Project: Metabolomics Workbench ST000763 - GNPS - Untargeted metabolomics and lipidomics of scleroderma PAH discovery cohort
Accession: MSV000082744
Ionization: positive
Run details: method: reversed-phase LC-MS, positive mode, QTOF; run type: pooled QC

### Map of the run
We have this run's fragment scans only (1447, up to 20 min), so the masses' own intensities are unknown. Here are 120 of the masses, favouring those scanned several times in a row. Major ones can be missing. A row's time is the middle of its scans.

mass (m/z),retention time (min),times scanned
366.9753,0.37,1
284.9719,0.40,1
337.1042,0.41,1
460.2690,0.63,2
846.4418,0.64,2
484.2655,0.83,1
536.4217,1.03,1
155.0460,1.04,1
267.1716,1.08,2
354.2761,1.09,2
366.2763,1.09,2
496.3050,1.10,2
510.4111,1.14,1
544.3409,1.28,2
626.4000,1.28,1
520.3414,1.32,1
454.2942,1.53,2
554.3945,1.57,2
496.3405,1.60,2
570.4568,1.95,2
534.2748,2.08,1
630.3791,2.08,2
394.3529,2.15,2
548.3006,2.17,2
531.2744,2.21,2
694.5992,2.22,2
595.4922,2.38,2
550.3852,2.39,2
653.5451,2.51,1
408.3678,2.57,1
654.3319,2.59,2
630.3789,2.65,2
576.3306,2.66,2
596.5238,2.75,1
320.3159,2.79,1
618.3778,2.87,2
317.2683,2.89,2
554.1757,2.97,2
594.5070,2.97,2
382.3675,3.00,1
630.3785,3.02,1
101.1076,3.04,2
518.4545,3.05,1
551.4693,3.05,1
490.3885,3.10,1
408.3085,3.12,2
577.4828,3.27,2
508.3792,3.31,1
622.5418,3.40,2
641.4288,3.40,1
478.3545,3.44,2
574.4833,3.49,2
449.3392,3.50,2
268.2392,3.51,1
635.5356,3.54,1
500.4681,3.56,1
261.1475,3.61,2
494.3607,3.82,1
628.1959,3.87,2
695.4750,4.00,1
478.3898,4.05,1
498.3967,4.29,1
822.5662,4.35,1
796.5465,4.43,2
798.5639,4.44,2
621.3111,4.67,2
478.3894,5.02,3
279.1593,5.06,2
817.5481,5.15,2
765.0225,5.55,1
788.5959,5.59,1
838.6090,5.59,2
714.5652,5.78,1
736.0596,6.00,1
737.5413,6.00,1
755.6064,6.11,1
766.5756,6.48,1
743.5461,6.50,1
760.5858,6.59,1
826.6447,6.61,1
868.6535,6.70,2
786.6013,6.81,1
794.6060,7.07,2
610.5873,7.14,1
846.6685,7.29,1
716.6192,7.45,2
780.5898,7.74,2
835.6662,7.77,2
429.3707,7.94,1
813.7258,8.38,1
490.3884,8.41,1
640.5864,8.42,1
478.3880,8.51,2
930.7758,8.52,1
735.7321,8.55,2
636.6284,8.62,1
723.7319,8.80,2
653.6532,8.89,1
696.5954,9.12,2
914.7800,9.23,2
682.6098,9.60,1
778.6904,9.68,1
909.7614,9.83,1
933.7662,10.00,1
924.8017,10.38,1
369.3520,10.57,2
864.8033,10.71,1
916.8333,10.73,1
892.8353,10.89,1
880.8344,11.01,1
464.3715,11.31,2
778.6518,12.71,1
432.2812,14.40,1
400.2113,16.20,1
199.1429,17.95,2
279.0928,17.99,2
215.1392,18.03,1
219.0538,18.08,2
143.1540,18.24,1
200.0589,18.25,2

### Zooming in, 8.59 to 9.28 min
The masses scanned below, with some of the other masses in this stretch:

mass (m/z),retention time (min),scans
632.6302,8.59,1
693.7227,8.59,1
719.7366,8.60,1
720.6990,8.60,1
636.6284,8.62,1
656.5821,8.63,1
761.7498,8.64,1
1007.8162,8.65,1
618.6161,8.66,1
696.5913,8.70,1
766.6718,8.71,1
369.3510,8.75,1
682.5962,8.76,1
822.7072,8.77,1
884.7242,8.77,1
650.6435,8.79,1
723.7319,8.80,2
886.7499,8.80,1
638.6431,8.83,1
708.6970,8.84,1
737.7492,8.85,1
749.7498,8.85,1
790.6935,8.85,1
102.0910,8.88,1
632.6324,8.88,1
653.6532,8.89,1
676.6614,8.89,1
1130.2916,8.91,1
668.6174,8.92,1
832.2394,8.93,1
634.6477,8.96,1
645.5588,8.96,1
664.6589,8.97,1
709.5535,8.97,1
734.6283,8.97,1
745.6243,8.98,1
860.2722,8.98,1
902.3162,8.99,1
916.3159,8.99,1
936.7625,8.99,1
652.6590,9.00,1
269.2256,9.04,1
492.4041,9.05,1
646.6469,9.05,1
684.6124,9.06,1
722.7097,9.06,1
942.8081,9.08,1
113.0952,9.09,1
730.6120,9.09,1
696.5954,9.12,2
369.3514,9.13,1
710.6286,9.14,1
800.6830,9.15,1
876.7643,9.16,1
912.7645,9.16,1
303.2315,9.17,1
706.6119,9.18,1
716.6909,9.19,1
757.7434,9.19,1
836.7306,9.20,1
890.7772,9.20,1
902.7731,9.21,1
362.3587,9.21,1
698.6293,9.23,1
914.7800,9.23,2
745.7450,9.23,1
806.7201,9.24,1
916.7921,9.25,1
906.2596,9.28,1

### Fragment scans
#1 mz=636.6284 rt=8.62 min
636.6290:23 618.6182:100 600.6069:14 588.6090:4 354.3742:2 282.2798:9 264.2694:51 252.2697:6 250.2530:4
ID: Level 3: Cer 18:1;O2/23:0 | C41H81NO3 | [M+H]+. Double-bond positions are not determined.
Annotated peaks:
  252.2697 = C17H34N+
  264.2694 = C18H34N+
  282.2798 = C18H36NO+
  600.6069 = C41H78NO+ (loss of 2 H2O)
  618.6182 = C41H80NO2+ (loss of H2O)
  636.6290 = precursor

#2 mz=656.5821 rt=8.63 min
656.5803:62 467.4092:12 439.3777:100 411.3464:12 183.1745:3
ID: triacylglycerol; TG 36:0; C39H74O6; [M+NH4]+. Only the total of carbons and double bonds is known.
Annotated peaks:
  411.3464 = C25H47O4+
  439.3777 = C27H51O4+
  467.4092 = C29H55O4+
  656.5803 = precursor

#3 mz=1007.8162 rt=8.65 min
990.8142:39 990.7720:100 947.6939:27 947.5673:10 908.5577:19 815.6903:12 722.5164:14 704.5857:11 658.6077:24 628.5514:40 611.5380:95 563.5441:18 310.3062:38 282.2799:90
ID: Ion formula probably C59H112N2O8P+. Confidence 0.80. Class: Glycerophospholipids.
Annotated peaks:
  282.2799 = C18H36NO+
  722.5164 = C41H73NO7P+
  990.8142 = C59H111N2O7P+•

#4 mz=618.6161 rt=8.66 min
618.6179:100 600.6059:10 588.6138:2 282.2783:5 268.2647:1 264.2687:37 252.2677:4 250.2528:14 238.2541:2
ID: Elutes with scan 1, and together they fit one molecule, C41H81NO3, as [M+H]+ there and [M+H-H2O]+ here. That would make the ion C41H80NO2+.
Annotated peaks:
  238.2541 = C16H32N+
  250.2528 = C17H32N+
  252.2677 = C17H34N+
  264.2687 = C18H34N+
  282.2783 = C18H36NO+
  600.6059 = C41H78NO+ (loss of H2O)
  618.6179 = precursor

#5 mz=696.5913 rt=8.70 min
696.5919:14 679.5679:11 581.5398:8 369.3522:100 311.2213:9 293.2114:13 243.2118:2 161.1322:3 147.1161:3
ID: Likely formula C45H74O4 ([M+NH4]+, ion C45H78NO4+). Confidence 0.99. Class: Steroids and steroid derivatives.
Annotated peaks:
  293.2114 = C18H29O3+
  311.2213 = C18H31O4+
  369.3522 = C27H45+
  679.5679 = C45H75O4+ (loss of NH3)
  696.5919 = precursor

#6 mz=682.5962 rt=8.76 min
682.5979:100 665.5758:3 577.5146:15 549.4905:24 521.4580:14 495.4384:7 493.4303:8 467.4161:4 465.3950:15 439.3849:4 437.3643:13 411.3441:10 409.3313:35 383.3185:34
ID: Level 3: TG 38:1 | C41H76O6 | [M+NH4]+.
Annotated peaks:
  383.3185 = C23H43O4+
  409.3313 = C25H45O4+
  437.3643 = C27H49O4+
  465.3950 = C29H53O4+
  521.4580 = C33H61O4+
  549.4905 = C35H65O4+
  665.5758 = C41H77O6+ (loss of NH3)
  682.5979 = precursor

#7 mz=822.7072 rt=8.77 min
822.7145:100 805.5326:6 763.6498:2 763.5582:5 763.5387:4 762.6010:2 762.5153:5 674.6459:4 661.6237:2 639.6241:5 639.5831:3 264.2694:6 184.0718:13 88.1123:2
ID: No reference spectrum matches. No formula scored well. Low-mass fragments fit 88.1123 C5H14N+.

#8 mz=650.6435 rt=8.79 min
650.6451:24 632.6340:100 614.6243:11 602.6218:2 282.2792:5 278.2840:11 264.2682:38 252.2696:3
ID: Lipid: Cer 18:1;O2/24:0 (C42H83NO3, [M+H]+).
Annotated peaks:
  264.2682 = C18H34N+
  278.2840 = C19H36N+
  282.2792 = C18H36NO+
  614.6243 = C42H80NO+ (loss of 2 H2O)
  632.6340 = C42H82NO2+ (loss of H2O)
  650.6451 = precursor

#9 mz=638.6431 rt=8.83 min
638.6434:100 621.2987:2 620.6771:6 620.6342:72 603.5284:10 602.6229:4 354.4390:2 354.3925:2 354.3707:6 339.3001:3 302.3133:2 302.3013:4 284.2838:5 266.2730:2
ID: Probably Cer 41:0;O2, C41H83NO3, as [M+H]+. This scan alone may not settle the call. Confidence 0.74.
Annotated peaks:
  602.6229 = C41H80NO+ (loss of 2 H2O)
  620.6342 = C41H82NO2+ (loss of H2O)
  638.6434 = precursor

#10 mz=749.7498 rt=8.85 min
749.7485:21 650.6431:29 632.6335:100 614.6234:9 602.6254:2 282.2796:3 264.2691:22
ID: Lipid Cer 48:2;O2 (C48H93NO3, [M+NH4]+); chains and positions are not fixed. Confidence 0.91.
Annotated peaks:
  264.2691 = C18H34N+
  632.6335 = C42H82NO2+
  650.6431 = C42H84NO3+ (loss of C6H13N)
  749.7485 = precursor

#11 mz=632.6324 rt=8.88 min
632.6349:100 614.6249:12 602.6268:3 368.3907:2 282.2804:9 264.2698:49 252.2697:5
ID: Composition C42H82NO2+; not identified further. Confidence 1.00. Class: Sphingolipids.
Annotated peaks:
  252.2697 = C17H34N+
  264.2698 = C18H34N+
  282.2804 = C18H36NO+
  602.6268 = C41H80NO+ (loss of CH2O)
  614.6249 = C42H80NO+ (loss of H2O)
  632.6349 = precursor

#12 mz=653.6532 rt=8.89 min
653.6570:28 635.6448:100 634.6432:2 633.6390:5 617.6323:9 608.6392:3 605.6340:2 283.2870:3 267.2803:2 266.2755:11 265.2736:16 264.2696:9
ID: Ion formula probably C41H85N2O3+. This ion alone may not settle the call. Confidence 0.56.
Annotated peaks:
  264.2696 = C18H34N+
  617.6323 = C41H81N2O+ (loss of 2 H2O)
  635.6448 = C41H83N2O2+ (loss of H2O)
  653.6570 = precursor

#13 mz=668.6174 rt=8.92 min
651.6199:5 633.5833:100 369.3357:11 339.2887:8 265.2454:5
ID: Likely formula C41H78O5 ([M+NH4]+, ion C41H82NO5+). Confidence 0.99. Class: Glycerolipids.
Annotated peaks:
  339.2887 = C21H39O3+
  369.3357 = C23H45O3+
  633.5833 = C41H77O4+ (loss of H2O + NH3)

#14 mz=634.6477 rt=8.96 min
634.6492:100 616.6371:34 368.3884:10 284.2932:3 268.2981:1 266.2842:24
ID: Composition C42H84NO2+; not identified further. Confidence 1.00.
Annotated peaks:
  266.2842 = C18H36N+
  368.3884 = C24H50NO+
  616.6371 = C42H82NO+ (loss of H2O)
  634.6492 = precursor

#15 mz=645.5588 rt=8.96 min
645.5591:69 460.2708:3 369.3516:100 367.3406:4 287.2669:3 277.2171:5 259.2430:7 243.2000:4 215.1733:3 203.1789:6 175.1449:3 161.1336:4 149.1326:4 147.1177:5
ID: Tentatively the lipid CE 18:4 (C45H72O2, [M+H]+). Confidence 0.59.
Annotated peaks:
  147.1177 = C11H15+
  149.1326 = C11H17+
  203.1789 = C15H23+
  259.2430 = C19H31+
  277.2171 = C18H29O2+
  369.3516 = C27H45+
  645.5591 = precursor

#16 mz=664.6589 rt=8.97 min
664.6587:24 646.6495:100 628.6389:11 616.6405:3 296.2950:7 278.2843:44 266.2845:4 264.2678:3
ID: Likely formula C43H85NO3 ([M+H]+, ion C43H86NO3+). Confidence 0.99. Class: Sphingolipids.
Annotated peaks:
  266.2845 = C18H36N+
  278.2843 = C19H36N+
  296.2950 = C19H38NO+
  628.6389 = C43H82NO+ (loss of 2 H2O)
  646.6495 = C43H84NO2+ (loss of H2O)
  664.6587 = precursor

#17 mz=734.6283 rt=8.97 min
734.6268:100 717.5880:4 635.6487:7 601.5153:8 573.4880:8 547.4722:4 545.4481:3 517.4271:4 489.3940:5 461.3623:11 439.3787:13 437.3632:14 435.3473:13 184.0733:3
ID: Composition C45H84NO6+; not identified further. Confidence 0.93. Class: Glycerolipids.
Annotated peaks:
  435.3473 = C27H47O4+
  437.3632 = C27H49O4+
  439.3787 = C27H51O4+
  461.3623 = C29H49O4+
  489.3940 = C31H53O4+
  517.4271 = C33H57O4+
  545.4481 = C34H59NO4+•
  547.4722 = C35H63O4+
  573.4880 = C37H65O4+
  734.6268 = precursor

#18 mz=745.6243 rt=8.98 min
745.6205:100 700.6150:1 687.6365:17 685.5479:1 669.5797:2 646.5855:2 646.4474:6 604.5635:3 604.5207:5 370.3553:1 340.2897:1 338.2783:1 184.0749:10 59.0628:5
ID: Lipid: SM 37:1;O2 (C42H85N2O6P, [M+H]+).
Annotated peaks:
  184.0749 = C5H15NO4P+
  745.6205 = precursor

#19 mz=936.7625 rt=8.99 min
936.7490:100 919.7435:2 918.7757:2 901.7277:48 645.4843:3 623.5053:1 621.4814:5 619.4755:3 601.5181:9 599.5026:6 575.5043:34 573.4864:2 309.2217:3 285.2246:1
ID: Ion formula probably C59H102NO7+.
Annotated peaks:
  309.2217 = C22H29O+
  573.4864 = C37H65O4+
  575.5043 = C37H67O4+
  599.5026 = C39H67O4+
  601.5181 = C39H69O4+
  619.4755 = C41H63O4+
  901.7277 = C59H97O6+ (loss of H2O + NH3)
  919.7435 = C59H99O7+ (loss of NH3)

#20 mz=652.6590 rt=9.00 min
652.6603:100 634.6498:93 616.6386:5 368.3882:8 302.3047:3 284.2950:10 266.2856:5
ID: Cer 42:0;O2, C42H85NO3, [M+H]+ (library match). Compound class: ceramide.
Annotated peaks:
  266.2856 = C18H36N+
  284.2950 = C18H38NO+
  302.3047 = C18H40NO2+
  368.3882 = C24H50NO+
  616.6386 = C42H82NO+ (loss of 2 H2O)
  634.6498 = C42H84NO2+ (loss of H2O)
  652.6603 = precursor

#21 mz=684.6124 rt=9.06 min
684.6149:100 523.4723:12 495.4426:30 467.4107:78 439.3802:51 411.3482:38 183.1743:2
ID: triacylglycerol; TG 38:0; C41H78O6; [M+NH4]+.
Annotated peaks:
  411.3482 = C25H47O4+
  439.3802 = C27H51O4+
  467.4107 = C29H55O4+
  495.4426 = C31H59O4+
  523.4723 = C33H63O4+
  684.6149 = precursor

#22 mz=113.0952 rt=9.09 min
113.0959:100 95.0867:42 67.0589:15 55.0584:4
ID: Tentatively 2-methylcyclohexanone, CC1CCCCC1=O (C7H12O, [M+H]+). Confidence 0.66. Class: Organooxygen compounds.
Annotated peaks:
  95.0867 = C7H11+ (loss of H2O)
  113.0959 = precursor
Ranked candidates for C7H12O [M+H]+:
  2-methylcyclohexanone, CC1CCCCC1=O (0.66)
  other (0.34)

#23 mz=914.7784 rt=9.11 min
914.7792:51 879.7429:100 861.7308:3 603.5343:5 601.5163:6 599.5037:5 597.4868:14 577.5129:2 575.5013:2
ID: Likely formula C57H100O7 ([M+NH4]+, ion C57H104NO7+). Confidence 0.98. Class: Glycerolipids.
Annotated peaks:
  597.4868 = C39H65O4+
  599.5037 = C39H67O4+
  603.5343 = C39H71O4+
  879.7429 = C57H99O6+ (loss of H2O + NH3)
  914.7792 = precursor

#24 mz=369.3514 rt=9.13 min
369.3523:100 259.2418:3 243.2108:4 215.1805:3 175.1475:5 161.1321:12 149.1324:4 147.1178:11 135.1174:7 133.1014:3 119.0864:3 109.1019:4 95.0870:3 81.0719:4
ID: Composition C27H45+; not identified further. Confidence 1.00. Class: Steroids and steroid derivatives.
Annotated peaks:
  109.1019 = C8H13+
  119.0864 = C9H11+
  133.1014 = C10H13+
  135.1174 = C10H15+
  147.1178 = C11H15+
  149.1324 = C11H17+
  161.1321 = C12H17+
  175.1475 = C13H19+
  215.1805 = C16H23+
  243.2108 = C18H27+
  259.2418 = C19H31+
  369.3523 = precursor

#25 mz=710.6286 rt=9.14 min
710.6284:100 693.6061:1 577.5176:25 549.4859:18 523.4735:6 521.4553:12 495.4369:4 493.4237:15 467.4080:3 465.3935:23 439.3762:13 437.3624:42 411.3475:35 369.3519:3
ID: Level 3: TG 40:1 | C43H80O6 | [M+NH4]+.
Annotated peaks:
  369.3519 = C27H45+
  411.3475 = C25H47O4+
  437.3624 = C27H49O4+
  465.3935 = C29H53O4+
  467.4080 = C29H55O4+
  493.4237 = C31H57O4+
  521.4553 = C33H61O4+
  523.4735 = C33H63O4+
  549.4859 = C35H65O4+
  577.5176 = C37H69O4+
  710.6284 = precursor

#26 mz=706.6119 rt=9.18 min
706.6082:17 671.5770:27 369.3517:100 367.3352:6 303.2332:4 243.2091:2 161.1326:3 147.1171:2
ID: Lipid CE 20:4;O (C47H76O3, [M+NH4]+); chains and positions are not fixed. Confidence 0.99.
Annotated peaks:
  367.3352 = C27H43+
  369.3517 = C27H45+
  671.5770 = C47H75O2+ (loss of H2O + NH3)
  706.6082 = precursor

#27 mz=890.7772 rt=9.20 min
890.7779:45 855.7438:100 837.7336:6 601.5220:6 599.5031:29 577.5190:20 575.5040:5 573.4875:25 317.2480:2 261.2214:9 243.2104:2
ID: Likely formula C55H100O7 ([M+NH4]+, ion C55H104NO7+). Confidence 0.99. Class: Glycerolipids.
Annotated peaks:
  261.2214 = C18H29O+
  573.4875 = C37H65O4+
  575.5040 = C37H67O4+
  577.5190 = C37H69O4+
  601.5220 = C39H69O4+
  837.7336 = C55H97O5+ (loss of 2 H2O + NH3)
  855.7438 = C55H99O6+ (loss of H2O + NH3)
  890.7779 = precursor

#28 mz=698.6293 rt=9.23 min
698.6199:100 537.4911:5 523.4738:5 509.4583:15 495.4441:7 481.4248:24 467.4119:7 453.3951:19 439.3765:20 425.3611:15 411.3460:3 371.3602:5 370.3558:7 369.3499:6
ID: Level 3: TG 39:0 | C42H80O6 | [M+NH4]+.
Annotated peaks:
  411.3460 = C25H47O4+
  425.3611 = C26H49O4+
  439.3765 = C27H51O4+
  453.3951 = C28H53O4+
  467.4119 = C29H55O4+
  481.4248 = C30H57O4+
  495.4441 = C31H59O4+
  509.4583 = C32H61O4+
  523.4738 = C33H63O4+
  537.4911 = C34H65O4+

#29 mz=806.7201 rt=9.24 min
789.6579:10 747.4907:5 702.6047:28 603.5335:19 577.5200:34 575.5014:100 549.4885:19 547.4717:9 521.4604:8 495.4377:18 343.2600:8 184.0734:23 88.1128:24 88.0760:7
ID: Composition C50H96NO6+; not identified further. Confidence 0.98. Class: Glycerolipids.
Annotated peaks:
  521.4604 = C33H61O4+
  547.4717 = C35H63O4+
  549.4885 = C35H65O4+
  575.5014 = C37H67O4+
  577.5200 = C37H69O4+
  603.5335 = C39H71O4+

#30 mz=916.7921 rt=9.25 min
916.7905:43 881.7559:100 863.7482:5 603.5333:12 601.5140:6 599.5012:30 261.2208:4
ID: Ion formula probably C57H106NO7+.
Annotated peaks:
  261.2208 = C18H29O+
  599.5012 = C39H67O4+
  603.5333 = C39H71O4+
  863.7482 = C57H99O5+ (loss of 2 H2O + NH3)
  881.7559 = C57H101O6+ (loss of H2O + NH3)
  916.7905 = precursor

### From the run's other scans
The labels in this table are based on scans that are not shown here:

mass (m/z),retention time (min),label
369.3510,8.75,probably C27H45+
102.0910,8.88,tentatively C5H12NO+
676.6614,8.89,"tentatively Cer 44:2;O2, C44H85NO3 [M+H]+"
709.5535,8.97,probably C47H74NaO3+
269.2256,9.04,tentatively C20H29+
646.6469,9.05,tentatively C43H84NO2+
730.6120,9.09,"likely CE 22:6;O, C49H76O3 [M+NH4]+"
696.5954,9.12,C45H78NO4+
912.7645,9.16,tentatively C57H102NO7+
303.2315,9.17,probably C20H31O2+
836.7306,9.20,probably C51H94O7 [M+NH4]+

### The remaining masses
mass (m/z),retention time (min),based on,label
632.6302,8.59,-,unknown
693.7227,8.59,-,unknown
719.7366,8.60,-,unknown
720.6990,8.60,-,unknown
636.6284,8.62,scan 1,"Cer 18:1;O2/23:0, C41H81NO3 [M+H]+"
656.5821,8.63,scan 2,"TG 36:0, C39H74O6 [M+NH4]+"
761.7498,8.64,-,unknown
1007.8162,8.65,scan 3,tentatively C59H112N2O8P+
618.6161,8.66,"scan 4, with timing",probably [M+H-H2O]+ of the molecule that gives 636.6284 (Cer 18:1;O2/23:0)
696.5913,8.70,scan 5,probably C45H74O4 [M+NH4]+
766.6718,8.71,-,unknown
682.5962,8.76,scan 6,"TG 38:1, C41H76O6 [M+NH4]+"
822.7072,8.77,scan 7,unknown
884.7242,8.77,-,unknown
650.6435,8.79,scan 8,"Cer 18:1;O2/24:0, C42H83NO3 [M+H]+"
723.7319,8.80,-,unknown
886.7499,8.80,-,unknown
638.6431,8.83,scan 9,"likely Cer 41:0;O2, C41H83NO3 [M+H]+"
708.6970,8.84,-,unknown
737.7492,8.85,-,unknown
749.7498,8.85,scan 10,"Cer 48:2;O2, C48H93NO3 [M+NH4]+"
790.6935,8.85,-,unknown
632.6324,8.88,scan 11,C42H82NO2+
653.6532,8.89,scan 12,tentatively C41H85N2O3+
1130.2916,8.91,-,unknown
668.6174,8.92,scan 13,probably C41H78O5 [M+NH4]+
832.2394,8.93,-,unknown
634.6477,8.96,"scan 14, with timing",probably [M+H-H2O]+ of the molecule that gives 652.6590 (putatively Cer 42:0;O2)
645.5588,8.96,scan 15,"tentatively CE 18:4, C45H72O2 [M+H]+"
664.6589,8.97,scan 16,probably C43H85NO3 [M+H]+
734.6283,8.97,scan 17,C45H84NO6+
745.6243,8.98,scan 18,"SM 37:1;O2, C42H85N2O6P [M+H]+"
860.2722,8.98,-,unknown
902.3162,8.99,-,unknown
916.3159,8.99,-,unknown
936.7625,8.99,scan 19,tentatively C59H102NO7+
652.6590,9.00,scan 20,"putatively Cer 42:0;O2, C42H85NO3 [M+H]+"
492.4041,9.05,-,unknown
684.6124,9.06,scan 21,"TG 38:0, C41H78O6 [M+NH4]+"
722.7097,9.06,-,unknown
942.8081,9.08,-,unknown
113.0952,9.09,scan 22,"tentatively 2-methylcyclohexanone, C7H12O [M+H]+"
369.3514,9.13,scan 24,C27H45+
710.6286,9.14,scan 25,"TG 40:1, C43H80O6 [M+NH4]+"
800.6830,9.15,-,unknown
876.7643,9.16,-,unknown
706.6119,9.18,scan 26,"CE 20:4;O, C47H76O3 [M+NH4]+"
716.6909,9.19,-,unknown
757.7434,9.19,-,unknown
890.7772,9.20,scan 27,probably C55H100O7 [M+NH4]+
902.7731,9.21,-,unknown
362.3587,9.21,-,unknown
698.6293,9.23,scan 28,"TG 39:0, C42H80O6 [M+NH4]+"
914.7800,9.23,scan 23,probably C57H100O7 [M+NH4]+
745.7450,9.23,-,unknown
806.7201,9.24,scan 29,C50H96NO6+
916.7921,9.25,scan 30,tentatively C57H106NO7+
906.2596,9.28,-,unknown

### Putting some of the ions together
- At 8.62 min, 2 masses probably come from one molecule, Cer 18:1;O2/23:0 (C41H81NO3): 636.6284 [M+H]+ and 618.6161 [M+H-H2O]+.
- At 9.00 min, 2 masses probably come from one molecule, putatively Cer 42:0;O2 (C42H85NO3): 652.6590 [M+H]+ and 634.6477 [M+H-H2O]+.